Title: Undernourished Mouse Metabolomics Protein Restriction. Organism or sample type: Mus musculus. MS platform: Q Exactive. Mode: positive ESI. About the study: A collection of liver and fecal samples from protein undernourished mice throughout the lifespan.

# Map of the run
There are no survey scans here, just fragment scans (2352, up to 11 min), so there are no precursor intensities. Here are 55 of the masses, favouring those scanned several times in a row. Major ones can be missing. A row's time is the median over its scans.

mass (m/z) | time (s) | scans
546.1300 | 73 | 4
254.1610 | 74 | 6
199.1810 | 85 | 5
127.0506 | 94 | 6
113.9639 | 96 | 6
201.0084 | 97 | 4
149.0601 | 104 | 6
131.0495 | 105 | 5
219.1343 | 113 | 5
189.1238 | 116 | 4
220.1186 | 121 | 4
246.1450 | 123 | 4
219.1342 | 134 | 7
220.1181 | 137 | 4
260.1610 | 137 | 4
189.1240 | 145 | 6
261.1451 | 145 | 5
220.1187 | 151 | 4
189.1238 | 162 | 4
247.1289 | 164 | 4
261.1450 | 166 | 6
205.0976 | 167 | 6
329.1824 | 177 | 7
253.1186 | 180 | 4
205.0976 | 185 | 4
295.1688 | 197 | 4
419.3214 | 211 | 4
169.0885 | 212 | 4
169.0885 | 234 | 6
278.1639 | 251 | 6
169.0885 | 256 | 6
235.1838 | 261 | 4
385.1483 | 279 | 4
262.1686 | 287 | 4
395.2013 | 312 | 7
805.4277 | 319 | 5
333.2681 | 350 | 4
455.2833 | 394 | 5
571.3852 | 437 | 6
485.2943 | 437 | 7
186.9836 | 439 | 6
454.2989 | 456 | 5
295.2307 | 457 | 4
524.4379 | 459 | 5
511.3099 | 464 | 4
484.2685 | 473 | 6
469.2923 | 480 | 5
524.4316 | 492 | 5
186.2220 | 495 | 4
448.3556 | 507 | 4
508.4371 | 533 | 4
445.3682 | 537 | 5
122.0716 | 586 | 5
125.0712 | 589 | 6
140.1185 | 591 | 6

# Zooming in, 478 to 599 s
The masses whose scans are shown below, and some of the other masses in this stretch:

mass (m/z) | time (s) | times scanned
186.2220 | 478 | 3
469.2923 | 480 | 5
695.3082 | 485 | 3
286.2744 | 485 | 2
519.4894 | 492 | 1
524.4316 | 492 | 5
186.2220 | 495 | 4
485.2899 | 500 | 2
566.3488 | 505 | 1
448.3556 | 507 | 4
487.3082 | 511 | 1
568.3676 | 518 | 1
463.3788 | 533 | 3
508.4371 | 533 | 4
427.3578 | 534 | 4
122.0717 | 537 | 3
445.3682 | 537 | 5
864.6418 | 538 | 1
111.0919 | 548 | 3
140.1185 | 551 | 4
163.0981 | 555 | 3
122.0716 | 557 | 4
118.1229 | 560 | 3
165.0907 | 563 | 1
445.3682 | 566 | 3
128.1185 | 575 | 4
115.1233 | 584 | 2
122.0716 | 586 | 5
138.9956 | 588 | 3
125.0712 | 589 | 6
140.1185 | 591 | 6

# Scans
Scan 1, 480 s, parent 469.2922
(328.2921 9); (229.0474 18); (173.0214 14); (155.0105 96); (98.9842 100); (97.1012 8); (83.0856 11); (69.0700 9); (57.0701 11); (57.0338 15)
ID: [M+H]+ of LPG O-16:1, C22H45O8P.
Peaks: 57.0338 C3H5O+; 57.0701 C4H9+; 69.0700 C5H9+; 83.0856 C6H11+; 97.1012 C7H13+; 98.9842 H4O4P+; 155.0105 C3H8O5P+; 173.0214 C3H10O6P+; 229.0474 C6H14O7P+

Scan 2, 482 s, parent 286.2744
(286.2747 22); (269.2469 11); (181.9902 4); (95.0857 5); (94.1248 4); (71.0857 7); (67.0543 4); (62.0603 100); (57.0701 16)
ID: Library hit: Pentadecanoyl Ethanolamide; C17H35NO2; [M+H]+; CCCCCCCCCCCCCCC(=O)NCCO. In shorthand, NAE 15:0. Chain isomers are possible.
Peaks: 57.0701 C4H9+; 62.0603 C2H8NO+; 67.0543 C5H7+; 71.0857 C5H11+; 95.0857 C7H11+; 269.2469 C17H33O2+ (loss of NH3); 286.2747 precursor

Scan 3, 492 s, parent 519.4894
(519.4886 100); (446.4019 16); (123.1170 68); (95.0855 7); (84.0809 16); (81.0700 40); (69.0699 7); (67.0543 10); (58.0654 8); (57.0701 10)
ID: Likely formula C33H62N2O2 ([M+H]+, ion C33H63N2O2+).
Chance of each structure for C33H62N2O2 [M+H]+: CCCCCCCCCCCCCCCCCCCCC1CC(=O)N(C2CC(C)(C)NC(C)(C)C2)C1=O (in silico) (19%); CCCCCCCCCCC1(CCCCCCCCCC)CC(=O)N(C2CC(C)(C)NC(C)(C)C2)C1=O (5%); something else (76%)
Peaks: 57.0701 C4H9+; 58.0654 C3H8N+; 67.0543 C5H7+; 69.0699 C5H9+; 81.0700 C6H9+; 84.0809 C5H10N+; 95.0855 C7H11+; 123.1170 C9H15+; 446.4019 C29H52NO2+ (loss of C4H11N); 519.4886 precursor

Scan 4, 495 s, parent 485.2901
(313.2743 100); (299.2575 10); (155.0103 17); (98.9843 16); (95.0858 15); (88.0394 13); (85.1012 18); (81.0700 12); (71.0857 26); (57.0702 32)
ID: Tentatively the lipid LPG 16:0 (C22H45O9P, [M+H]+).
Peaks: 57.0702 C4H9+; 71.0857 C5H11+; 81.0700 C6H9+; 85.1012 C6H13+; 95.0858 C7H11+; 98.9843 H4O4P+; 155.0103 C3H8O5P+; 299.2575 C18H35O3+ (loss of C4H11O6P); 313.2743 C19H37O3+ (loss of C3H9O6P)

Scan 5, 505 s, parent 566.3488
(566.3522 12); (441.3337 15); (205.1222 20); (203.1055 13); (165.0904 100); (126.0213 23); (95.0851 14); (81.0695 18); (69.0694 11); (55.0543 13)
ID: Fragments with one fitting formula: 95.0851 C7H11+, 81.0695 C6H9+, 69.0694 C5H9+, 55.0543 C4H7+.

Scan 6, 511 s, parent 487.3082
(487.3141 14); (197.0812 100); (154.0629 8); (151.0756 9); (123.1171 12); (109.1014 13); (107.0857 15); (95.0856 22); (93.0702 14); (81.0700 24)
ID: Composition C29H43O6+; not identified further.
Peaks: 81.0700 C6H9+; 93.0702 C7H9+; 95.0856 C7H11+; 107.0857 C8H11+; 109.1014 C8H13+; 123.1171 C9H15+; 151.0756 C9H11O2+; 197.0812 C10H13O4+

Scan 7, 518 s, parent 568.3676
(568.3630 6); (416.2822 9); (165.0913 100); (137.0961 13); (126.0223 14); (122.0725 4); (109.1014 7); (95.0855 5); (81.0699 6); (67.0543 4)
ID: Likely formula C31H53NO6S ([M+H]+, ion C31H54NO6S+).
Chance of each structure for C31H53NO6S [M+H]+: Cc1c(C)c2c(c(C)c1O)CCC(C)(CCCC(C)CCCC(C)CCCC(C)C(=O)NCCS(=O)(=O)O)O2 (in silico) (19%); something else (81%)
Peaks: 81.0699 C6H9+; 95.0855 C7H11+; 109.1014 C8H13+; 126.0223 C2H8NO3S+; 137.0961 C9H13O+; 165.0913 C10H13O2+; 568.3630 precursor

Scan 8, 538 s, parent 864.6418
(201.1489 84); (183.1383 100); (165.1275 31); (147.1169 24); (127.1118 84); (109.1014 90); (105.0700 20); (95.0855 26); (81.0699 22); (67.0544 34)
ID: Likely formula C46H86O13 ([M+NH4]+, ion C46H90NO13+).
Peaks: 67.0544 C5H7+; 81.0699 C6H9+; 95.0855 C7H11+; 105.0700 C8H9+; 109.1014 C8H13+; 127.1118 C8H15O+; 147.1169 C11H15+; 165.1275 C11H17O+; 183.1383 C11H19O2+; 201.1489 C11H21O3+

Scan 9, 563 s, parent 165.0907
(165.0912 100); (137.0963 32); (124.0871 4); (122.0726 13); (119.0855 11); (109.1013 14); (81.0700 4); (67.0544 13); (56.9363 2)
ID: Composition C10H13O2+; not identified further.
Peaks: 67.0544 C5H7+ (loss of C5H6O2); 81.0700 C6H9+ (loss of C4H4O2); 109.1013 C8H13+ (loss of C2O2); 119.0855 C9H11+ (loss of CH2O2); 122.0726 C8H10O+•; 137.0963 C9H13O+ (loss of CO); 165.0912 precursor

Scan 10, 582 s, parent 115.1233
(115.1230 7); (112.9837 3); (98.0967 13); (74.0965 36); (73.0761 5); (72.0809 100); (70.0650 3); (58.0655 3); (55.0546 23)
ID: Composition C6H15N2+; not identified further.
Peaks: 55.0546 C4H7+ (loss of C2H8N2); 72.0809 C4H10N+ (loss of C2H5N); 73.0761 C3H9N2+ (loss of C3H6); 74.0965 C4H12N+ (loss of C2H3N); 98.0967 C6H12N+ (loss of NH3); 115.1230 precursor

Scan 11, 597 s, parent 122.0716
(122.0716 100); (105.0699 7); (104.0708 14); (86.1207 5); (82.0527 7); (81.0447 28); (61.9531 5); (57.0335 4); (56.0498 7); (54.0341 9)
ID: Ion formula probably C6H8N3+.
Peaks: 54.0341 C3H4N+ (loss of C3H4N2); 56.0498 C3H6N+ (loss of C3H2N2); 81.0447 C4H5N2+ (loss of C2H3N); 122.0716 precursor

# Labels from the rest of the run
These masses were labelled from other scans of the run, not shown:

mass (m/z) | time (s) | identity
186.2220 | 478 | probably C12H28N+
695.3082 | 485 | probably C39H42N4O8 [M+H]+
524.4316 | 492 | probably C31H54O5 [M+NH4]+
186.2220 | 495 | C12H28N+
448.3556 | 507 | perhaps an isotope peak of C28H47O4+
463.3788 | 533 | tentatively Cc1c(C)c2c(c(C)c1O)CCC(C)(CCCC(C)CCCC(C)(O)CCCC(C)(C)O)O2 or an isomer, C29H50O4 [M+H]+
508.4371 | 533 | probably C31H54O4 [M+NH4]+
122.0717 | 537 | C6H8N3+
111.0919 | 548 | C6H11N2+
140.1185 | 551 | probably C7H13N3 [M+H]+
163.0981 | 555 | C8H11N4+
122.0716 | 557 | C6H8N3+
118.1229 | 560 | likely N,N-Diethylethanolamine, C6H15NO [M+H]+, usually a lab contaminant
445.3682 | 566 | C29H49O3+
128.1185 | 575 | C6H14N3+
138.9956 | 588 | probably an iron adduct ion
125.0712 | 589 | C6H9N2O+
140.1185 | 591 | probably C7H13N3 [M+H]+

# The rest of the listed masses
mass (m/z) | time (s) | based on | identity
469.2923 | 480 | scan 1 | LPG O-16:1, C22H45O8P [M+H]+
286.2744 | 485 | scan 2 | putatively Pentadecanoyl Ethanolamide or an isomer, C17H35NO2 [M+H]+
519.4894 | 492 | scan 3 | probably C33H62N2O2 [M+H]+
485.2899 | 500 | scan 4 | tentatively LPG 16:0, C22H45O9P [M+H]+
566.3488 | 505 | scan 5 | unknown
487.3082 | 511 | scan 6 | C29H43O6+
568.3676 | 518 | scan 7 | probably C31H53NO6S [M+H]+
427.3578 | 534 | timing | probably [M+H-2H2O]+ of the molecule that gives 463.3788 (C29H50O4)
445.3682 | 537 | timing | probably [M+H-H2O]+ of the molecule that gives 463.3788 (C29H50O4)
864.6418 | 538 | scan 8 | probably C46H86O13 [M+NH4]+
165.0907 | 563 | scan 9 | C10H13O2+
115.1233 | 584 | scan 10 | C6H15N2+
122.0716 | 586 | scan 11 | tentatively C6H8N3+

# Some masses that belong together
- At 533 s, 3 masses probably come from one molecule, tentatively Cc1c(C)c2c(c(C)c1O)CCC(C)(CCCC(C)CCCC(C)(O)CCCC(C)(C)O)O2 or an isomer (C29H50O4): 463.3788 [M+H]+, 445.3682 [M+H-H2O]+ and 427.3578 [M+H-2H2O]+.